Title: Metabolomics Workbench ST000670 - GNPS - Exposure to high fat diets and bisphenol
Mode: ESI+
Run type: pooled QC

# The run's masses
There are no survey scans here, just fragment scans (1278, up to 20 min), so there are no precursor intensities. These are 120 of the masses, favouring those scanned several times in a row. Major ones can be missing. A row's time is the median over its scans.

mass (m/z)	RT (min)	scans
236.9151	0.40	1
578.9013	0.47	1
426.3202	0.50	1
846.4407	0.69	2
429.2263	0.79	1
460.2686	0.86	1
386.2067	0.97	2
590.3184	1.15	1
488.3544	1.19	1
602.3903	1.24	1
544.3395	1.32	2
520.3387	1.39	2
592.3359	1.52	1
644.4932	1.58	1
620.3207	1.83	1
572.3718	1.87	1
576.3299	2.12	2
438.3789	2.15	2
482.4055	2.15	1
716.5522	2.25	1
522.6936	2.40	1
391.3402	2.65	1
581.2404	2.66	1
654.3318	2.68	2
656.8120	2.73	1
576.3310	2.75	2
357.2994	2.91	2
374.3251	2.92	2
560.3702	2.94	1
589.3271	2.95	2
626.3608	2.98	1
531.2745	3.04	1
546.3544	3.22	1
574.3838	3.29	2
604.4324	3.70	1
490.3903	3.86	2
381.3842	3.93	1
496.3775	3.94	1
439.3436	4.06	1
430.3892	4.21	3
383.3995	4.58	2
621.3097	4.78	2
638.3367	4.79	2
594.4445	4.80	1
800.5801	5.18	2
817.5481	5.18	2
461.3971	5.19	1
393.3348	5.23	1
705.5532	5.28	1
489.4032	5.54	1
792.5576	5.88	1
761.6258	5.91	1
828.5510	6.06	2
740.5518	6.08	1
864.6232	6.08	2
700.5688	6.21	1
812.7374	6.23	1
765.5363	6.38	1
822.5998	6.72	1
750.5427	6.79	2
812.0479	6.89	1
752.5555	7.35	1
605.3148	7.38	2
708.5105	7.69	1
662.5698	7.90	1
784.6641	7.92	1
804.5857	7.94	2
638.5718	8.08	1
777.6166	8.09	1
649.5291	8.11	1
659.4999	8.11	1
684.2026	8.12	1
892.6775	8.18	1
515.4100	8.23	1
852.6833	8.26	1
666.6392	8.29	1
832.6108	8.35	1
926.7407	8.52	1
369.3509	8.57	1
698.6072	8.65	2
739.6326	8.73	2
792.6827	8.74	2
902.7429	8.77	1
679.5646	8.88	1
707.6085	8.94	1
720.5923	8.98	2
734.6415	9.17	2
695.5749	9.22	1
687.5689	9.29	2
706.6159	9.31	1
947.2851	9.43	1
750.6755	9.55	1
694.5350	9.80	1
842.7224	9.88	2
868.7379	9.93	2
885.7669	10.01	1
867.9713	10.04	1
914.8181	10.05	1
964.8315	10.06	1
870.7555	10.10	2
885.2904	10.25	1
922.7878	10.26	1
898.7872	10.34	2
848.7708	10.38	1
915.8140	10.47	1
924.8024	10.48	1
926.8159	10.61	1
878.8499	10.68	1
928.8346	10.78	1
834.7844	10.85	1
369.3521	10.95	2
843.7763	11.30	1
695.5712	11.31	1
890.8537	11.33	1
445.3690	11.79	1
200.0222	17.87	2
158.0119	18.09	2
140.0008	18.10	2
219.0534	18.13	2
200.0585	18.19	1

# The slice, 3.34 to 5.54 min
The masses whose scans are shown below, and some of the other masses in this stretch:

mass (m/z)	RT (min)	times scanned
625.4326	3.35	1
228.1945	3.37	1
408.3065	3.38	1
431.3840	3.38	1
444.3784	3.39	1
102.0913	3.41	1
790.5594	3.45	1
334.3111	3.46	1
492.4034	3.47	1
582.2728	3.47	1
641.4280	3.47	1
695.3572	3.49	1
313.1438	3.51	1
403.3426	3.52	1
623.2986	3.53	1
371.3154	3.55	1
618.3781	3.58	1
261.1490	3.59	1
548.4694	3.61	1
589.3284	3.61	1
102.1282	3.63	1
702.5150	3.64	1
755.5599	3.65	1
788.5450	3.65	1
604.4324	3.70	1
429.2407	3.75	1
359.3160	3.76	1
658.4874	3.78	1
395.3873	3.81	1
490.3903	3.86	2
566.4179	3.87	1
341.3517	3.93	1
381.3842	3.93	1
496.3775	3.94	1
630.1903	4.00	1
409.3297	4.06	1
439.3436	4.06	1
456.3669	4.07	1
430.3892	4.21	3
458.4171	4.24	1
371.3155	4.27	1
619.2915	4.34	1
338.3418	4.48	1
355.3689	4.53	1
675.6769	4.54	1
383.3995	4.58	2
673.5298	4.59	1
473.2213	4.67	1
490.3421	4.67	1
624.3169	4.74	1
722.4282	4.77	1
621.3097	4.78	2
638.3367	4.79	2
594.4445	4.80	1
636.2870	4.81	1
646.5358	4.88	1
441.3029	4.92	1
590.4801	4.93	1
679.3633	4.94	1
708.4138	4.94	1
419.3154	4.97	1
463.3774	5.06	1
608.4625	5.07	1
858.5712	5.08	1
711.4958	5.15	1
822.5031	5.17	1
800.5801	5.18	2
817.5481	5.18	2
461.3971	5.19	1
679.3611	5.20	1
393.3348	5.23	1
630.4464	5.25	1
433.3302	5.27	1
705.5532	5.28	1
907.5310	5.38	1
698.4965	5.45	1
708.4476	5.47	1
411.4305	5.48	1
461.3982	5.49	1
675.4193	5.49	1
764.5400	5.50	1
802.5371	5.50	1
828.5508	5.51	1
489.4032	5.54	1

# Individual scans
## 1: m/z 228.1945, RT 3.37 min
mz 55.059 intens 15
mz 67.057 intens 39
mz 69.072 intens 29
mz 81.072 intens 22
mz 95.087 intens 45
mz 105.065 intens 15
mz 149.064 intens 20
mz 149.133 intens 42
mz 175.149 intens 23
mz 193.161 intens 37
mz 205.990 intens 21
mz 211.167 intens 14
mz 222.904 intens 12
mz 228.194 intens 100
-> Ion formula C13H26NO2+; adduct and structure open.

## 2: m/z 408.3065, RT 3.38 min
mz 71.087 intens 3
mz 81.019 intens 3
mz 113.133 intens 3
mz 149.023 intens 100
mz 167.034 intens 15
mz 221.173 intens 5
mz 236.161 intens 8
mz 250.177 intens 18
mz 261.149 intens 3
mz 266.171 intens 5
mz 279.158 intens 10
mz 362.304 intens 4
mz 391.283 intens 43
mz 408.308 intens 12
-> C24H42NO4+; most likely C24H38O4 as [M+NH4]+. No structure assigned. Likely class: Benzene and substituted derivatives.
Peaks:
m/z 408.308 precursor
m/z 391.283 C24H39O4+ (loss of NH3)
m/z 362.304 C23H40NO2+ (loss of CH2O2)
m/z 279.158 C16H23O4+
m/z 221.173 C11H25O4+
m/z 167.034 C8H7O4+
m/z 149.023 C8H5O3+

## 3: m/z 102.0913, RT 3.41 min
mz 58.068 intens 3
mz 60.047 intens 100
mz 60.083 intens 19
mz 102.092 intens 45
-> Tentative composition C5H12NO+. Some main peaks are unassigned, so the spectrum may be mixed.

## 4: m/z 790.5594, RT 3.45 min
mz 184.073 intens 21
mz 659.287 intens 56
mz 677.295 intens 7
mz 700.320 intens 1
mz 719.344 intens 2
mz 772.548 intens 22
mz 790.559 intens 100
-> Tentative composition C42H81NO10P+.

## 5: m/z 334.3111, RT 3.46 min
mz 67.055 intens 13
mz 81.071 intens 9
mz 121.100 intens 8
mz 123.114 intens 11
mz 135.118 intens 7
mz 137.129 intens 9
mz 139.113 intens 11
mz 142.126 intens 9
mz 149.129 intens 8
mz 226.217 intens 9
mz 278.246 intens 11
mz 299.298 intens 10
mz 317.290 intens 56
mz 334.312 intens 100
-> Tentative composition C22H40NO+.

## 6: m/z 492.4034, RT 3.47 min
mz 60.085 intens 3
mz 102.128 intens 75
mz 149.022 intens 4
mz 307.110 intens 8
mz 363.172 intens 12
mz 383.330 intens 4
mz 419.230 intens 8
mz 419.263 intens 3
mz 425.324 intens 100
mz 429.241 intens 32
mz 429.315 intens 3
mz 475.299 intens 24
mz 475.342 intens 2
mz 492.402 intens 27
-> Tentative composition C30H54NO4+. This scan alone may not settle the call. Some main peaks are unassigned, so the spectrum may be mixed.

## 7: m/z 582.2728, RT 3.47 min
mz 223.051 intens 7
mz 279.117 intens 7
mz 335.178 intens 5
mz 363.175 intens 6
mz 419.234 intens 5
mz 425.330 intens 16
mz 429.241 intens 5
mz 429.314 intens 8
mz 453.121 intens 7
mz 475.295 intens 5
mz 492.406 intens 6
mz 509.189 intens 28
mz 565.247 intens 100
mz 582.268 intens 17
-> Tentative composition C29H46NO7P2+.
Peaks:
m/z 582.268 precursor
m/z 565.247 C29H43O7P2+ (loss of NH3)
m/z 509.189 C25H35O7P2+ (loss of C4H11N)
m/z 475.295 C28H44O4P+
m/z 453.121 C21H27O7P2+
m/z 279.117 C22H15+

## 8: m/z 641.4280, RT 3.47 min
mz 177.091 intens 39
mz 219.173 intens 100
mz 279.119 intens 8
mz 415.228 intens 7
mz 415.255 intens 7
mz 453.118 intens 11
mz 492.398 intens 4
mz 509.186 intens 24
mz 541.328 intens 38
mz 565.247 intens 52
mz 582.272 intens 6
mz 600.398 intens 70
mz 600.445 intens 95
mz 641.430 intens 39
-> Tentative composition C32H63N2NaO7P+. Another ion of the same compound would help confirm this.
Peaks:
m/z 641.430 precursor
m/z 541.328 C27H51NaO7P+
m/z 177.091 C11H13O2+

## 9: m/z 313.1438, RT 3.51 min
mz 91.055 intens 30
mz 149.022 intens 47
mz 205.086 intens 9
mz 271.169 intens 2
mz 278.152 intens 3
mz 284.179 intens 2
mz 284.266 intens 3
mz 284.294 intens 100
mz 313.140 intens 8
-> Ion formula C19H21O4+; adduct and structure open. Some main peaks are unassigned, so the spectrum may be mixed.

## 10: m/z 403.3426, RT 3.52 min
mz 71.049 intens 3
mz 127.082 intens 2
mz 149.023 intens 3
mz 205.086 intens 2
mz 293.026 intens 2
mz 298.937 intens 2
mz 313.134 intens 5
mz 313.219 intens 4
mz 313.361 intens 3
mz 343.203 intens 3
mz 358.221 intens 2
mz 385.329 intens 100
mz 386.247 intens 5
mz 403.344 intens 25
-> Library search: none. Candidate ion formulas, none certain: C23H47O5+ 0.85. Top candidate: [M+H]+ of C23H46O5.

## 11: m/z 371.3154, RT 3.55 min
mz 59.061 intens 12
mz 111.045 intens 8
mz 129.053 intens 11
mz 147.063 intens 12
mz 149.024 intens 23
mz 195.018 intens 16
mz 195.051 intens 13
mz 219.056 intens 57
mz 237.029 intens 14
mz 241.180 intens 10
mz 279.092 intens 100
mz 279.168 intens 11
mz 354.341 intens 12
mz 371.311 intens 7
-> C22H43O4+; most likely C22H42O4 as [M+H]+. No structure assigned. Some main peaks are unassigned, so the spectrum may be mixed.

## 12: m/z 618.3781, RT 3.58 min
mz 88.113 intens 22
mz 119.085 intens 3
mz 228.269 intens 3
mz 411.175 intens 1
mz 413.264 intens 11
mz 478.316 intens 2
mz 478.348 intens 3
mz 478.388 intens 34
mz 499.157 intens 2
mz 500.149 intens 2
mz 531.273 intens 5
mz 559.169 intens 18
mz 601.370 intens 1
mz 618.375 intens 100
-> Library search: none. No formula scored well. Small ions: 119.085 C9H11+, 88.113 C5H14N+.

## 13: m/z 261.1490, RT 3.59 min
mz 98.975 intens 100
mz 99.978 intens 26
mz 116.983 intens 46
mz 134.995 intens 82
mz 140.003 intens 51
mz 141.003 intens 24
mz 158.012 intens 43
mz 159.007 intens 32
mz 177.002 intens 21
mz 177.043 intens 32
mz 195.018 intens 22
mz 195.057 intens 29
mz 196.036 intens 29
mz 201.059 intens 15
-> Ion formula C16H21O3+; adduct and structure open. Another ion of the same compound would help confirm this. Some main peaks are unassigned, so the spectrum may be mixed.

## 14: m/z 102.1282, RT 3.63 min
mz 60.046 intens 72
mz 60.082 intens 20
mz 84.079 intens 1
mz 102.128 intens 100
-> Tentative composition C6H16N+.

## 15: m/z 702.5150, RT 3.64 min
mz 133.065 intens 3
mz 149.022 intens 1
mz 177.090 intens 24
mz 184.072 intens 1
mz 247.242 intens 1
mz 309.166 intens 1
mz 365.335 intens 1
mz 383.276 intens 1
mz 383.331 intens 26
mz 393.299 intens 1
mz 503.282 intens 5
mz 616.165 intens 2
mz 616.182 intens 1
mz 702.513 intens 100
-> Tentative composition C39H68N5O6+.
Peaks:
m/z 702.513 precursor
m/z 503.282 C26H39N4O6+
m/z 383.331 C27H43O+
m/z 177.090 C11H13O2+
m/z 133.065 C9H9O+

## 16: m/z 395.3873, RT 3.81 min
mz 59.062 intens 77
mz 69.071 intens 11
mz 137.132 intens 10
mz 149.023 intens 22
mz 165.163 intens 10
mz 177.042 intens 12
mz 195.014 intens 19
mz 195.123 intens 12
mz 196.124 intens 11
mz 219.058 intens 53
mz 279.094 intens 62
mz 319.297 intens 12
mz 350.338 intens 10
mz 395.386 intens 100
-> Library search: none. No formula scored well. Small ions: 69.071 C5H9+.

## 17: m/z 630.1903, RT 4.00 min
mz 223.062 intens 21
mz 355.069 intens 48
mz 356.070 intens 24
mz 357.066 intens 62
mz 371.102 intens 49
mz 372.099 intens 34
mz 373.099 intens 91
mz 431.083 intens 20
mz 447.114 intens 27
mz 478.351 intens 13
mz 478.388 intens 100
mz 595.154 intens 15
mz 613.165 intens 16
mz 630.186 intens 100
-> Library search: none. No formula scored well. Losses from the precursor: NH3 to 613.165, H2O + NH3 to 595.154.

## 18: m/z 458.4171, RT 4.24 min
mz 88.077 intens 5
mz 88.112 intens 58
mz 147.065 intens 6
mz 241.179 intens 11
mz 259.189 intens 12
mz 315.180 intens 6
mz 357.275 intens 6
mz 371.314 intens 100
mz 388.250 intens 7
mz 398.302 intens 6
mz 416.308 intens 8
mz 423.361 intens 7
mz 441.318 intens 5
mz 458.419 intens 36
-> Tentative composition C27H56NO4+. Likely class: Fatty Acyls.
Peaks:
m/z 458.419 precursor
m/z 371.314 C22H43O4+ (loss of C5H13N)
m/z 259.189 C14H27O4+
m/z 241.179 C14H25O3+
m/z 147.065 C6H11O4+

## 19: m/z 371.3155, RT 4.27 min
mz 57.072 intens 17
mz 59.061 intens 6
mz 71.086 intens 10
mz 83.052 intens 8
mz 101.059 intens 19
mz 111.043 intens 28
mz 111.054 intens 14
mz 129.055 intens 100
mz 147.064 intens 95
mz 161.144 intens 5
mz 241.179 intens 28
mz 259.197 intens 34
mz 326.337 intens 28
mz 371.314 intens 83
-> C22H43O4+; most likely C22H42O4 as [M+H]+. No structure assigned. Likely class: Fatty Acyls.
Peaks:
m/z 371.314 precursor
m/z 241.179 C14H25O3+
m/z 147.064 C6H11O4+
m/z 129.055 C6H9O3+
m/z 111.043 C6H7O2+
m/z 101.059 C5H9O2+
m/z 71.086 C5H11+

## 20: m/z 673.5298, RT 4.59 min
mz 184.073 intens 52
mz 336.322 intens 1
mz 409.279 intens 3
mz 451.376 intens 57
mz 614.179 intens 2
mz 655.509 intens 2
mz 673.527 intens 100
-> Lipid: SM 32:2;O2 (C37H73N2O6P, [M+H]+).
Peaks:
m/z 673.527 precursor
m/z 409.279 C19H42N2O5P+
m/z 184.073 C5H15NO4P+

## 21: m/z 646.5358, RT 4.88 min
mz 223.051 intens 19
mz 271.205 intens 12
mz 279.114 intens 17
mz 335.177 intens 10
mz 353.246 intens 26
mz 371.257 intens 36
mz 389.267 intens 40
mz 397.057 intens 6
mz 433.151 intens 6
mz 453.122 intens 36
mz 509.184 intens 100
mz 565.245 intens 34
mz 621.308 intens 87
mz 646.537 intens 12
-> C40H72NO5+; most likely C40H68O5 as [M+NH4]+. No structure assigned. Some main peaks are unassigned, so the spectrum may be mixed.

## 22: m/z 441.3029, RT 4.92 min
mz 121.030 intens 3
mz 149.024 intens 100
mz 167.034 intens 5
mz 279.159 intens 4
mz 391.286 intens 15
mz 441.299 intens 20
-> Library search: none. Candidate ion formulas, none certain: C25H45O4S+ 0.31; C28H41O4+ 0.12.

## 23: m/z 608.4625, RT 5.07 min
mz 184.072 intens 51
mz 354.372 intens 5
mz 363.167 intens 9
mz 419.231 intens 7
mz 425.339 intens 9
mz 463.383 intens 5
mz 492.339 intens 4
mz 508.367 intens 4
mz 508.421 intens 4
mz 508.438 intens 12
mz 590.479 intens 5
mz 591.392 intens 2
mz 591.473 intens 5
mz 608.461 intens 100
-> Lipid: LPC 24:0 (C32H66NO7P, [M+H]+). Branching and the place of the chain on the backbone are not determined.
Peaks:
m/z 608.461 precursor
m/z 508.438 C31H58NO4+
m/z 425.339 C22H50O5P+
m/z 354.372 C23H48NO+

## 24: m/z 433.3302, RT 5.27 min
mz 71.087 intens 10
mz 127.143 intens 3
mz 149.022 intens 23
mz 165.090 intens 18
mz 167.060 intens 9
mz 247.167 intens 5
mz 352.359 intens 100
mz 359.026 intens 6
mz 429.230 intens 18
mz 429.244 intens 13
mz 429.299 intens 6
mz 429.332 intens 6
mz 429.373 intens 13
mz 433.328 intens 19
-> Ion formula C27H45O4+; adduct and structure open. This scan alone may not settle the call. Some main peaks are unassigned, so the spectrum may be mixed.

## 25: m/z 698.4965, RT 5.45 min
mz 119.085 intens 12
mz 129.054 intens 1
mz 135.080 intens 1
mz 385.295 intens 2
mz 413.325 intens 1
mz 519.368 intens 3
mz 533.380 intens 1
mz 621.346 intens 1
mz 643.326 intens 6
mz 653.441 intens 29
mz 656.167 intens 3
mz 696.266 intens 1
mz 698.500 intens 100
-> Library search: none. Candidate ion formulas, none certain: C42H68NO7+ 0.10. Losses from the precursor: C2H7N to 653.441. Small ions: 119.085 C9H11+.

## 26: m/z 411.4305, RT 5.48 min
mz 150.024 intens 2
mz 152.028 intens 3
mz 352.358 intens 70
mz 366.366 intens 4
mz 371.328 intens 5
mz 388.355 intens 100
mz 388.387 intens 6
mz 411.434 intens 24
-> Tentative composition C26H55N2O+. This scan alone may not settle the call. Some main peaks are unassigned, so the spectrum may be mixed.

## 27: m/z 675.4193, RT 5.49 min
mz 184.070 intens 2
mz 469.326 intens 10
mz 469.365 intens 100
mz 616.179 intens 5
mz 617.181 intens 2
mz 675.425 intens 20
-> Tentative composition C40H60NaO7+. Another ion of the same compound would help confirm this.
Peaks:
m/z 675.425 precursor
m/z 469.326 C28H46NaO4+

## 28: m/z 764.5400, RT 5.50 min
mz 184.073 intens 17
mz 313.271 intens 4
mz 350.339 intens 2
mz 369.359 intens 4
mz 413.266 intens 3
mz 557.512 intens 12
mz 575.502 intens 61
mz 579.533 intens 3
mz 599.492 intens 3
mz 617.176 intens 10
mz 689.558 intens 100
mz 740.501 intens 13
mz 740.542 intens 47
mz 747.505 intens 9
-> The ion is best explained as C40H79NO10P+.
Peaks:
m/z 575.502 C37H67O4+
m/z 557.512 C34H69O5+
m/z 184.073 C5H15NO4P+

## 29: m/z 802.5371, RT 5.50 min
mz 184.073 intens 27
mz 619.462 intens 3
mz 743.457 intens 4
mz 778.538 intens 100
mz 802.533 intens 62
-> A weak lead: PC 36:5, C44H78NO8P, [M+Na]+. Another ion of the same compound would help confirm this.

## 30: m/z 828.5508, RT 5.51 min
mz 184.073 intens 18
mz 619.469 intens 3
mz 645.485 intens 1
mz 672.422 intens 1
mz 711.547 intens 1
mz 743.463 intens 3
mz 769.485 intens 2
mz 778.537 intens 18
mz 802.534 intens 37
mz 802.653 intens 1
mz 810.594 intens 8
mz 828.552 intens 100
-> C48H79NO8P+; most likely C48H78NO8P as [M+H]+. No structure assigned.
Peaks:
m/z 828.552 precursor
m/z 802.534 C46H77NO8P+ (loss of C2H2)
m/z 778.537 C44H77NO8P+ (loss of C4H2)
m/z 769.485 C45H70O8P+ (loss of C3H9N)
m/z 743.463 C43H68O8P+ (loss of C5H11N)
m/z 184.073 C5H15NO4P+

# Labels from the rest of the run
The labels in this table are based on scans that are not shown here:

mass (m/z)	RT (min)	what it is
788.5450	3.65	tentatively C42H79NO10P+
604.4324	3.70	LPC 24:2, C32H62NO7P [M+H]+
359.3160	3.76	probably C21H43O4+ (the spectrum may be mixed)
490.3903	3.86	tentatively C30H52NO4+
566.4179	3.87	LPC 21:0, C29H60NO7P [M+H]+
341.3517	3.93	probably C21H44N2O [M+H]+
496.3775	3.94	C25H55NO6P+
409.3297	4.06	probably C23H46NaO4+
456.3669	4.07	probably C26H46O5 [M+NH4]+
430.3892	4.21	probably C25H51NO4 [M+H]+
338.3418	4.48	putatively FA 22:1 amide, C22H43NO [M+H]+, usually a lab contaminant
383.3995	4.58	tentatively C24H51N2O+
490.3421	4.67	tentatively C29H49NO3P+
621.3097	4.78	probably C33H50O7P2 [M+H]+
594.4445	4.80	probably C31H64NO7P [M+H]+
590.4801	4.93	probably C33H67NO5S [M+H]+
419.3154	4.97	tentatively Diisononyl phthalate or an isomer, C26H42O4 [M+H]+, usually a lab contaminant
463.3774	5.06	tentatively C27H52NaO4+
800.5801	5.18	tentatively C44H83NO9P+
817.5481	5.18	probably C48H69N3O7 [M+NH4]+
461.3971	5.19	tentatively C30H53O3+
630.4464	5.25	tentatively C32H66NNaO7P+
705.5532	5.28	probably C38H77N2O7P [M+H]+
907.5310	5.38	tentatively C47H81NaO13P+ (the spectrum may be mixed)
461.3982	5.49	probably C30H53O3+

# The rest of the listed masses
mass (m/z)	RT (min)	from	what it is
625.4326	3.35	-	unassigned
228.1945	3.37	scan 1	probably C13H26NO2+
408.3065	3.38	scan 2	probably C24H38O4 [M+NH4]+
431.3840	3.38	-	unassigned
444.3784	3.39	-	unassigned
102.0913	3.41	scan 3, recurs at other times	tentatively C5H12NO+ (the spectrum may be mixed) (perhaps background, or a peak's tail)
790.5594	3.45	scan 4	tentatively C42H81NO10P+
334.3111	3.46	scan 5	tentatively C22H40NO+
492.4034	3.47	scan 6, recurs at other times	tentatively C30H54NO4+ (the spectrum may be mixed) (perhaps background, or a peak's tail)
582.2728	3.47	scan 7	tentatively C29H46NO7P2+
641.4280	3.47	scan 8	tentatively C32H63N2NaO7P+
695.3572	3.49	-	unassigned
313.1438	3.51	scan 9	probably C19H21O4+ (the spectrum may be mixed)
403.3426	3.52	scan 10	unassigned
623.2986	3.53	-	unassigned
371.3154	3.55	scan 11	probably C22H42O4 [M+H]+ (the spectrum may be mixed)
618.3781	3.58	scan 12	unassigned
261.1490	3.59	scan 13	probably C16H21O3+ (the spectrum may be mixed)
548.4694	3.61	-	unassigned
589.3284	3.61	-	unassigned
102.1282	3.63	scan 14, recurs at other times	tentatively C6H16N+ (perhaps background, or a peak's tail)
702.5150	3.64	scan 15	tentatively C39H68N5O6+
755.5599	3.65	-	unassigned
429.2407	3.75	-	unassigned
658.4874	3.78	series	probably a PEG-type polymer or detergent, in a series 44.026 Da apart in neutral mass
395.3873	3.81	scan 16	unassigned
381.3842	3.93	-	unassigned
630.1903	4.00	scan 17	unassigned
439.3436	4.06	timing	probably [M+H]+ of the molecule that gives 456.3669 (C26H46O5)
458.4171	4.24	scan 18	tentatively C27H56NO4+
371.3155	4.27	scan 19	probably C22H42O4 [M+H]+
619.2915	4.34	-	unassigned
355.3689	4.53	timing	probably [M+NH4]+ of the molecule that gives 338.3418 (putatively FA 22:1 amide), usually a lab contaminant
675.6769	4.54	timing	probably [2M+H]+ of the molecule that gives 338.3418 (putatively FA 22:1 amide), usually a lab contaminant
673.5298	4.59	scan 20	SM 32:2;O2, C37H73N2O6P [M+H]+
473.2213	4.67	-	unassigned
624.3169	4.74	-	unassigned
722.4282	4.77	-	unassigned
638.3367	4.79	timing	probably [M+NH4]+ of the molecule that gives 621.3097 (C33H50O7P2)
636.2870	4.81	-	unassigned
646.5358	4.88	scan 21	probably C40H68O5 [M+NH4]+ (the spectrum may be mixed)
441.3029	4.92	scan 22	unassigned
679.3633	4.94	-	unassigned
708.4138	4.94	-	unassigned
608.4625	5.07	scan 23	LPC 24:0, C32H66NO7P [M+H]+
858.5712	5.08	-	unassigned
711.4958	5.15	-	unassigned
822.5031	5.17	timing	probably [M+Na]+ of the molecule that gives 817.5481 (C48H69N3O7)
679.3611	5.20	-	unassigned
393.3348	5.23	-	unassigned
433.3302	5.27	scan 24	probably C27H45O4+ (the spectrum may be mixed)
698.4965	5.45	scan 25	unassigned
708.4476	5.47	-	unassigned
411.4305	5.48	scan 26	tentatively C26H55N2O+ (the spectrum may be mixed)
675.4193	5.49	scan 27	tentatively C40H60NaO7+
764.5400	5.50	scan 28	C40H79NO10P+
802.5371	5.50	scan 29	tentatively PC 36:5, C44H78NO8P [M+Na]+
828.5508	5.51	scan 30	probably C48H78NO8P [M+H]+
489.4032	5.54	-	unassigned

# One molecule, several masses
- At 4.07 min, 2 masses probably come from one molecule, C26H46O5: 456.3669 [M+NH4]+ and 439.3436 [M+H]+.
- At 4.48 min, 3 masses probably come from one molecule, putatively FA 22:1 amide (C22H43NO), usually a lab contaminant: 338.3418 [M+H]+, 355.3689 [M+NH4]+ and 675.6769 [2M+H]+.
- At 4.78 min, 2 masses probably come from one molecule, C33H50O7P2: 621.3097 [M+H]+ and 638.3367 [M+NH4]+.
- At 5.18 min, 2 masses probably come from one molecule, C48H69N3O7: 817.5481 [M+NH4]+ and 822.5031 [M+Na]+.